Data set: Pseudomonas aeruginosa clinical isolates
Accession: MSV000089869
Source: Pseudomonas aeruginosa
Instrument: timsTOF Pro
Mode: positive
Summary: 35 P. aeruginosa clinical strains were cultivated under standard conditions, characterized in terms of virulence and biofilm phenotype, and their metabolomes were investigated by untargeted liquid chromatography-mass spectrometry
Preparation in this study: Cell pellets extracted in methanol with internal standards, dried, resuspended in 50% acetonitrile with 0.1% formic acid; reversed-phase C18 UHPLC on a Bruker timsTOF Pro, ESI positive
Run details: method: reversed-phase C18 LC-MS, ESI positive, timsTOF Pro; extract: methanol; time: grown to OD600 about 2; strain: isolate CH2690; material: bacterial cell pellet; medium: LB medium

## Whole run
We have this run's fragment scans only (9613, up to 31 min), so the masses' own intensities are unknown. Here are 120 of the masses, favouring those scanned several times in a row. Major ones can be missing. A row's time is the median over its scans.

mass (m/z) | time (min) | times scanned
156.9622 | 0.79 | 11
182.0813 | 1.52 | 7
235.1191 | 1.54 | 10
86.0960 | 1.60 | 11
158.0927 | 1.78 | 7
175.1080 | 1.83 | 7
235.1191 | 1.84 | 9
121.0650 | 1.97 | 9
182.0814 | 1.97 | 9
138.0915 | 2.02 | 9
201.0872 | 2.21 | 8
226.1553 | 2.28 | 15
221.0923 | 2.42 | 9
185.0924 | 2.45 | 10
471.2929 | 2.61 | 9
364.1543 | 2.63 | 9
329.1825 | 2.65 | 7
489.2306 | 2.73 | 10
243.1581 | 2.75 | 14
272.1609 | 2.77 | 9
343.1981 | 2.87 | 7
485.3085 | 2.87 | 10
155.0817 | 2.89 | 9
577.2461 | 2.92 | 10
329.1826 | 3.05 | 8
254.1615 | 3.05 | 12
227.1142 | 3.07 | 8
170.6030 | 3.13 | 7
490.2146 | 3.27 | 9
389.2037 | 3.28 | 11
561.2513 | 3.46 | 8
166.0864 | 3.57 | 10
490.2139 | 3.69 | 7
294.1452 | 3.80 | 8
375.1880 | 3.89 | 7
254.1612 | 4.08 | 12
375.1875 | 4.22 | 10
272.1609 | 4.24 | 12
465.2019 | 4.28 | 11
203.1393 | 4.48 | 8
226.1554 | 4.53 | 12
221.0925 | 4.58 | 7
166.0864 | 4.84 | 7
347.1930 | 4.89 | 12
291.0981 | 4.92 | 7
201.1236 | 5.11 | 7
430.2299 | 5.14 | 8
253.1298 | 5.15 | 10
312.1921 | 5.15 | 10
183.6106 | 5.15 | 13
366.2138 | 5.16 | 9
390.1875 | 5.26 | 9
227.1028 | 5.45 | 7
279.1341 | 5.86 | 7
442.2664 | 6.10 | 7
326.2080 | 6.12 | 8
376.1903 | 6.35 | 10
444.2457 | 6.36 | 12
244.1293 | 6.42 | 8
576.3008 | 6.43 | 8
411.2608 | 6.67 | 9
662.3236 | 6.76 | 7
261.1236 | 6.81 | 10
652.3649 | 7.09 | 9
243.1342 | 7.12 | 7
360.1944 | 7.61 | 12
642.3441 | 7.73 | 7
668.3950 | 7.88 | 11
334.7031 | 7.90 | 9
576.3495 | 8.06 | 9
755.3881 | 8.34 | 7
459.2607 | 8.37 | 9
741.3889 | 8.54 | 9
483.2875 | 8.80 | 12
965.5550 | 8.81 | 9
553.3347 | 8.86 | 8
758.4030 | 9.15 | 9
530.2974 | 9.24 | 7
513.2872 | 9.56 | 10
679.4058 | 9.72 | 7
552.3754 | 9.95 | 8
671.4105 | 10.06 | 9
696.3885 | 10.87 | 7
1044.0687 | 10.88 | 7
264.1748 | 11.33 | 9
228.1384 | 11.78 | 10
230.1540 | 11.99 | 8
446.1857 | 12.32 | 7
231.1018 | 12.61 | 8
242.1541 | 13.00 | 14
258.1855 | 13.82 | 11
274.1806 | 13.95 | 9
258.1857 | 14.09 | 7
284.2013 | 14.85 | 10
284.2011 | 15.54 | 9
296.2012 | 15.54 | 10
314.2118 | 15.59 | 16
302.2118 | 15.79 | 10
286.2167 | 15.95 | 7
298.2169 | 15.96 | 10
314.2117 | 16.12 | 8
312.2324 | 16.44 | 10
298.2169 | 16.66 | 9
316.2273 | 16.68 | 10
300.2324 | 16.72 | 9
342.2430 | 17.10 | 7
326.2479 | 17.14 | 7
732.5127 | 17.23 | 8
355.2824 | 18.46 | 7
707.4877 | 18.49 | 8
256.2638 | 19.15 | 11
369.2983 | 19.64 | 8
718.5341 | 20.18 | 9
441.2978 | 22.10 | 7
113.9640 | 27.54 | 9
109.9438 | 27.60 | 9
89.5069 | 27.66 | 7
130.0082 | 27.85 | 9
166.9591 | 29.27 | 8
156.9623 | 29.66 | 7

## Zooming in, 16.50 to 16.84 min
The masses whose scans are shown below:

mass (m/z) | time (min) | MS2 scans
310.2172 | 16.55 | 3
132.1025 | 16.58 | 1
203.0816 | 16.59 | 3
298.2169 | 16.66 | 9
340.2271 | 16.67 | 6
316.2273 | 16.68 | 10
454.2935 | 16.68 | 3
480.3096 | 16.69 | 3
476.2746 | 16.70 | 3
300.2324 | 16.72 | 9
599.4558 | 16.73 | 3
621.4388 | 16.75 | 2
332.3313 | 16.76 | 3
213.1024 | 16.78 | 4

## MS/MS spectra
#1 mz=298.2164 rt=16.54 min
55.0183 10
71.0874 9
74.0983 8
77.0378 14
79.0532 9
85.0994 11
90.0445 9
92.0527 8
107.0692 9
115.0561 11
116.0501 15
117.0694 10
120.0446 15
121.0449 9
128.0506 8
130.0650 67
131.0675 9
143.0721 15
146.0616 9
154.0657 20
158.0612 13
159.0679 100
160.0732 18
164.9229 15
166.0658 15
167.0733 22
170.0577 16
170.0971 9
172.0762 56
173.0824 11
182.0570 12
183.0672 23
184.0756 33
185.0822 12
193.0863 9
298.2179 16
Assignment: Candidate ion formulas, none certain: C20H28NO+ 0.89. If right, neutral C20H27NO, [M+H]+. Assuming C20H28NO+: assigned product ions: 184.0756 C12H10NO+, 172.0762 C11H10NO+, 170.0971 C12H12N+, 154.0657 C11H8N+, 130.0650 C9H8N+, 120.0446 C7H6NO+, 117.0694 C9H9+, 116.0501 C8H6N+, 77.0378 C6H5+, 55.0183 C3H3O+.

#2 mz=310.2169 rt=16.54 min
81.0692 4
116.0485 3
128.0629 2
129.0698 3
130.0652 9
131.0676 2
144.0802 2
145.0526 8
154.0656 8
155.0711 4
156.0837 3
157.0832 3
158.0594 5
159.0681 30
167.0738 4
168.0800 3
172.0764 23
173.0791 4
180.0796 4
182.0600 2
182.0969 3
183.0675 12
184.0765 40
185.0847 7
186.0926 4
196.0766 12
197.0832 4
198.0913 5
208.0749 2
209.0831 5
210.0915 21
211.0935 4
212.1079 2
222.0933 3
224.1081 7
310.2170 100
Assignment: Ion C21H28NO+; neutral C21H27NO, RDBE 9; structure open.
Peaks: 310.2170 C21H28NO+ precursor; 224.1081 C15H14NO+ (C6H14 lost); 212.1079 C14H14NO+ (C7H14 lost); 210.0915 C14H12NO+ (C7H16 lost); 198.0913 C13H12NO+ (C8H16 lost); 196.0766 C13H10NO+ (C8H18 lost); 185.0847 C12H11NO+•; 184.0765 C12H10NO+ (C9H18 lost); 183.0675 C12H9NO+•; 182.0969 C13H12N+ (C8H16O lost); 182.0600 C12H8NO+ (C9H20 lost); 172.0764 C11H10NO+ (C10H18 lost); 168.0800 C12H10N+ (C9H18O lost); 167.0738 C12H9N+•; 159.0681 C10H9NO+•; 158.0594 C10H8NO+ (C11H20 lost); 154.0656 C11H8N+ (C10H20O lost); 145.0526 C9H7NO+•; 144.0802 C10H10N+ (C11H18O lost); 130.0652 C9H8N+ (C12H20O lost); 129.0698 C10H9+ (C11H19NO lost); 81.0692 C6H9+

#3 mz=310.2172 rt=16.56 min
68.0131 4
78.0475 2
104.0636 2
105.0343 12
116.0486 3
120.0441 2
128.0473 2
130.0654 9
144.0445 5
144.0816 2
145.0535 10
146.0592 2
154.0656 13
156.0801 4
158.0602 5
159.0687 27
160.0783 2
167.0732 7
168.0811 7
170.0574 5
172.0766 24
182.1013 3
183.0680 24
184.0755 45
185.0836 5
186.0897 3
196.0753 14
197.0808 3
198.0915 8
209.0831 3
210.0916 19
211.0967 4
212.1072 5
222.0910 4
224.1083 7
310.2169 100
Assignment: Ion C21H28NO+; neutral C21H27NO, RDBE 9; structure open.
Peaks: 310.2169 C21H28NO+ precursor; 212.1072 C14H14NO+ (C7H14 lost); 210.0916 C14H12NO+ (C7H16 lost); 198.0915 C13H12NO+ (C8H16 lost); 196.0753 C13H10NO+ (C8H18 lost); 185.0836 C12H11NO+•; 184.0755 C12H10NO+ (C9H18 lost); 183.0680 C12H9NO+•; 172.0766 C11H10NO+ (C10H18 lost); 168.0811 C12H10N+ (C9H18O lost); 167.0732 C12H9N+•; 159.0687 C10H9NO+•; 158.0602 C10H8NO+ (C11H20 lost); 156.0801 C11H10N+ (C10H18O lost); 154.0656 C11H8N+ (C10H20O lost); 144.0816 C10H10N+ (C11H18O lost); 144.0445 C9H6NO+ (C12H22 lost); 130.0654 C9H8N+ (C12H20O lost); 120.0441 C7H6NO+ (C14H22 lost); 105.0343 C7H5O+; 68.0131 C3H2NO+

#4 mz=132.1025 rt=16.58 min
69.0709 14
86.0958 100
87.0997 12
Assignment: [M+H]+ of C6H13NO2; a weak lead is Isoleucine, CCC(C)C(N)C(=O)O or something close to it. Estimated probability 0.56. Class: Carboxylic acids and derivatives.
Peaks: 86.0958 C5H12N+ (CH2O2 lost); 69.0709 C5H9+ (CH5NO2 lost)

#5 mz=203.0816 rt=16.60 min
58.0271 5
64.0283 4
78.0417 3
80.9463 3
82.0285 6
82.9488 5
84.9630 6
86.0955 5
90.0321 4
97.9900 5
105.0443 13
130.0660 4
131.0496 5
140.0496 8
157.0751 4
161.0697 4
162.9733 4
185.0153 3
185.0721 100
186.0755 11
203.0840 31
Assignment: The ion is C11H11N2O2+. This scan alone may not settle the call.

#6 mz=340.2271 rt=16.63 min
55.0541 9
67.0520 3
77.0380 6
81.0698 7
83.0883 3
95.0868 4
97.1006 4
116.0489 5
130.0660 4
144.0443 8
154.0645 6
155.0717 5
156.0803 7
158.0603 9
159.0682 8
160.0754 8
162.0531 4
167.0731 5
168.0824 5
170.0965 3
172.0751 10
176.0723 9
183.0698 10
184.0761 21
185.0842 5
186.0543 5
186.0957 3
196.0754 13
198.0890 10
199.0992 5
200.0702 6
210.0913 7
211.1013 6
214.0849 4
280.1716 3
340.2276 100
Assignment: By mass alone: 170.0965 C12H12N+, 156.0803 C11H10N+, 116.0489 C8H6N+, 97.1006 C7H13+, 81.0698 C6H9+, 77.0380 C6H5+, 55.0541 C4H7+.

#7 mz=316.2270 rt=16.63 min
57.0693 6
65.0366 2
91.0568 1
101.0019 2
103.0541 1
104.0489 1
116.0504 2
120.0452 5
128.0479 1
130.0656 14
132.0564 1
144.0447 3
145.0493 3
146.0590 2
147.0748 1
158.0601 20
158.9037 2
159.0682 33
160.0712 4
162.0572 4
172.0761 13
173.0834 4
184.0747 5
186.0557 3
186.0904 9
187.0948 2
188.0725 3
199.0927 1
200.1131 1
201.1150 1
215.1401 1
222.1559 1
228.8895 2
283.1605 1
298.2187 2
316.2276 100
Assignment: C20H30NO2+; most likely C20H29NO2 as [M+H]+. No structure assigned. Estimated probability 0.97. Class: Quinolines and derivatives.
Structure candidates for C20H29NO2 [M+H]+, most likely first: 0.46 1-hydroxy-2-undecylquinolin-4-one, CCCCCCCCCCCc1cc(=O)c2ccccc2n1O; 0.54 something else
Peaks: 316.2276 C20H30NO2+ precursor; 173.0834 C11H11NO+•; 172.0761 C11H10NO+ (C9H20O lost); 159.0682 C10H9NO+•; 158.0601 C10H8NO+ (C10H22O lost); 144.0447 C9H6NO+ (C11H24O lost); 130.0656 C9H8N+ (C11H22O2 lost); 120.0452 C7H6NO+ (C13H24O lost); 116.0504 C8H6N+; 104.0489 C7H6N+; 103.0541 C8H7+; 57.0693 C4H9+

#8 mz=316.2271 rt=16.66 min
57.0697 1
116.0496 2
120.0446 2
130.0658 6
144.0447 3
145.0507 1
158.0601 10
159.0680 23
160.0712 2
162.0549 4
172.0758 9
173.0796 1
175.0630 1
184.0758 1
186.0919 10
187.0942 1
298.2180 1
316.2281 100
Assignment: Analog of 2-Nonylquinolin-4(1h)-One (CCCCCCCCCc1cc(=O)c2ccccc2[nH]1); mass difference +44.0262, +C2H4O. (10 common, 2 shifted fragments) Formula C20H29NO2, [M+H]+. The scaffold is a hypothesis.
Peaks: 316.2281 C20H30NO2+ precursor; 186.0919 C12H12NO+ (C8H18O lost); 172.0758 C11H10NO+ (C9H20O lost); 162.0549 C9H8NO2+ (C11H22 lost); 159.0680 C10H9NO+•; 158.0601 C10H8NO+ (C10H22O lost); 144.0447 C9H6NO+ (C11H24O lost); 130.0658 C9H8N+ (C11H22O2 lost); 120.0446 C7H6NO+ (C13H24O lost); 116.0496 C8H6N+

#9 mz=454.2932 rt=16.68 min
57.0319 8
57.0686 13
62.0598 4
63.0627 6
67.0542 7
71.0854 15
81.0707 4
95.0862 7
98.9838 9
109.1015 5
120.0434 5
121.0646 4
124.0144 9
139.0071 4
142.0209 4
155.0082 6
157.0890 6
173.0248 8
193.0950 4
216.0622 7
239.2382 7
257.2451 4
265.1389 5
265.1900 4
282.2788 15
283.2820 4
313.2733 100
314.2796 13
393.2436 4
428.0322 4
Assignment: lysophosphatidylethanolamine; LPE 16:0; C21H44NO7P; [M+H]+.
Peaks: 313.2733 C19H37O3+ (C2H8NO4P lost); 282.2788 C18H36NO+ (C3H9O6P lost); 239.2382 C16H31O+; 121.0646 C8H9O+; 109.1015 C8H13+; 98.9838 H4O4P+; 95.0862 C7H11+; 81.0707 C6H9+; 71.0854 C5H11+; 67.0542 C5H7+

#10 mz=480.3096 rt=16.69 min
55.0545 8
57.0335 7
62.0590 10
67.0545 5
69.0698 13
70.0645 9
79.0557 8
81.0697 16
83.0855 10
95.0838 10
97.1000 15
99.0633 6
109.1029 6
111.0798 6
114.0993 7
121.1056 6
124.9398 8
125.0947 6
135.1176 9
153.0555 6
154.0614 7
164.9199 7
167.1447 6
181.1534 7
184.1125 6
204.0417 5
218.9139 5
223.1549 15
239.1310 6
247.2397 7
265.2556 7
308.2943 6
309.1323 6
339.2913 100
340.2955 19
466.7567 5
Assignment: lysophosphatidylethanolamine; LPE 18:1; C23H46NO7P; [M+H]+. The chain is known only by its carbons and double bonds.
Peaks: 308.2943 C20H38NO+ (C3H9O6P lost); 204.0417 C7H11NO4P+; 184.1125 C13H14N+; 153.0555 C8H9O3+; 135.1176 C10H15+; 111.0798 C7H11O+; 83.0855 C6H11+; 81.0697 C6H9+; 70.0645 C4H8N+; 69.0698 C5H9+; 67.0545 C5H7+; 57.0335 C3H5O+; 55.0545 C4H7+

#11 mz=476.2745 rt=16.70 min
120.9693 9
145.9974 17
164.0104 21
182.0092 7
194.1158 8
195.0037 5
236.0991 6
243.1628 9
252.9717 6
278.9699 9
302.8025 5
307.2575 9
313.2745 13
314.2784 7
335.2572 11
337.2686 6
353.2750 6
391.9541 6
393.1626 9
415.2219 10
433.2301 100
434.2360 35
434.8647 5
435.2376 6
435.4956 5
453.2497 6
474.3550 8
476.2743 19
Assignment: Appears at about the same time as scan 9, and together they fit one molecule, C21H44NO7P, as [M+H]+ there and [M+Na]+ here. The ion is then C21H44NNaO7P+.

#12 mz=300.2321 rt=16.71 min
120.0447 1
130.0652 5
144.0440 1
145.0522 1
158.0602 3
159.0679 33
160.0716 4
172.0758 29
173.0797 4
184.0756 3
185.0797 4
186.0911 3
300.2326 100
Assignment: [M+H]+ of C20H29NO; a weak lead is 2-Undecyl-4(1H)-quinolinone, CCCCCCCCCCCc1cc(=O)c2ccccc2[nH]1 or something close to it. Estimated probability 0.58.
Peaks: 300.2326 C20H30NO+ precursor; 186.0911 C12H12NO+ (C8H18 lost); 172.0758 C11H10NO+ (C9H20 lost); 159.0679 C10H9NO+•; 158.0602 C10H8NO+ (C10H22 lost); 130.0652 C9H8N+ (C11H22O lost); 120.0447 C7H6NO+ (C13H24 lost)

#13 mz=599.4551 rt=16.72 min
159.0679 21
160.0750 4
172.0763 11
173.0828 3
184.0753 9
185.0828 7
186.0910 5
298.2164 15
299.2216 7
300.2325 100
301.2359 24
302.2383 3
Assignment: Elutes with scan 12, and the two masses fit one molecule, C20H29NO, as [M+H]+ there and [2M+H]+ here. That would make the ion C40H59N2O2+.
Peaks: 300.2325 C20H30NO+; 298.2164 C20H28NO+; 186.0910 C12H12NO+; 184.0753 C12H10NO+; 172.0763 C11H10NO+; 159.0679 C10H9NO+•

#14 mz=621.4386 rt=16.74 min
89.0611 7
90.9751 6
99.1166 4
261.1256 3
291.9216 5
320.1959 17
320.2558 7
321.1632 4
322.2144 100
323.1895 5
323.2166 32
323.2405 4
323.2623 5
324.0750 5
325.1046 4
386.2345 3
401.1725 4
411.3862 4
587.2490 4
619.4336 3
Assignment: Comes out with scan 12, and the two masses fit one molecule, C20H29NO, as [M+H]+ there and [2M+Na]+ here. The ion is then C40H58N2NaO2+.
Peaks: 322.2144 C20H29NNaO+; 321.1632 C25H21+; 320.2558 C18H35NNaO2+

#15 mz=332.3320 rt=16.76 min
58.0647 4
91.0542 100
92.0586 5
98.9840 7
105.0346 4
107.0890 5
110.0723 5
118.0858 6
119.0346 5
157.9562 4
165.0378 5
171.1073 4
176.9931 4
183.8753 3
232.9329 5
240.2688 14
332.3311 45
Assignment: [M]+ of C23H42N; probably Benzyl-dimethyl-tetradecylammonium, CCCCCCCCCCCCCC[N+](C)(C)Cc1ccccc1 or a near isomer. This scan alone may not settle the call. Estimated probability 0.87.
Peaks: 332.3311 C23H42N+ precursor; 240.2688 C16H34N+ (C7H8 lost); 91.0542 C7H7+; 58.0647 C3H8N+

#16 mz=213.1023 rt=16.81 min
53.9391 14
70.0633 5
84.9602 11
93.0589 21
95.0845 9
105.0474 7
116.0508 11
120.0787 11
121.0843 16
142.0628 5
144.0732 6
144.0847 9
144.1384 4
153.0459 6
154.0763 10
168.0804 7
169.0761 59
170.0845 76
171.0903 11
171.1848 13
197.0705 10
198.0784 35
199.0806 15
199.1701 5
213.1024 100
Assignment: C13H13N2O+; most likely C13H12N2O as [M+H]+. No structure assigned. Estimated probability 0.95.
Structure candidates for C13H12N2O [M+H]+, most likely first: 0.34 Harmine, COc1ccc2c(c1)[nH]c1c(C)nccc12; 0.08 6-Methoxyharman, COc1ccc2[nH]c3c(C)nccc3c2c1; 0.05 7-methoxy-1-methyl-2H-pyrido[3,4-b]indole, COc1ccc2c3cc[nH]c(C)c-3nc2c1; 0.53 something else
Peaks: 213.1024 C13H13N2O+ precursor; 198.0784 C12H10N2O+•; 197.0705 C12H9N2O+ (CH4 lost); 170.0845 C11H10N2+•; 169.0761 C11H9N2+ (C2H4O lost); 168.0804 C12H10N+ (CH3NO lost)

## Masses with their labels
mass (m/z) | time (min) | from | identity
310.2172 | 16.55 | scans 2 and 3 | C21H28NO+
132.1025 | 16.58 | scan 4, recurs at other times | tentatively Isoleucine or an isomer, C6H13NO2 [M+H]+ (perhaps background, or a peak's tail)
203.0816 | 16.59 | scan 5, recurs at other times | probably C11H11N2O2+ (perhaps background, or a peak's tail)
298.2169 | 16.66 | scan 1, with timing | probably [M+H-H2O]+ of the molecule that gives 316.2273 (C20H29NO2)
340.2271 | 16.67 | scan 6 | unassigned
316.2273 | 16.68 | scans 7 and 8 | probably C20H29NO2 [M+H]+
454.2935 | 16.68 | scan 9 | LPE 16:0, C21H44NO7P [M+H]+
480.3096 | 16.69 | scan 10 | LPE 18:1, C23H46NO7P [M+H]+
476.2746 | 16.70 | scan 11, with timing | probably [M+Na]+ of the molecule that gives 454.2935 (LPE 16:0)
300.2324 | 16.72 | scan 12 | tentatively 2-Undecyl-4(1H)-quinolinone or an isomer, C20H29NO [M+H]+
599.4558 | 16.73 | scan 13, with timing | probably [2M+H]+ of the molecule that gives 300.2324 (tentatively 2-Undecyl-4(1H)-quinolinone or an isomer)
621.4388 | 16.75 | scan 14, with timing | probably [2M+Na]+ of the molecule that gives 300.2324 (tentatively 2-Undecyl-4(1H)-quinolinone or an isomer)
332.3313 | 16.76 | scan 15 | likely Benzyl-dimethyl-tetradecylammonium or an isomer, C23H42N [M]+, usually a lab contaminant
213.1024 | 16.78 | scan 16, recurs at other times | probably C13H12N2O [M+H]+ (perhaps background, or a peak's tail)

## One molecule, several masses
- At 16.68 min, 2 masses probably come from one molecule, C20H29NO2: 316.2273 [M+H]+ and 298.2169 [M+H-H2O]+.
- At 16.68 min, 2 masses probably come from one molecule, LPE 16:0 (C21H44NO7P): 454.2935 [M+H]+ and 476.2746 [M+Na]+.
- At 16.72 min, 3 masses probably come from one molecule, tentatively 2-Undecyl-4(1H)-quinolinone or an isomer (C20H29NO): 300.2324 [M+H]+, 599.4558 [2M+H]+ and 621.4388 [2M+Na]+.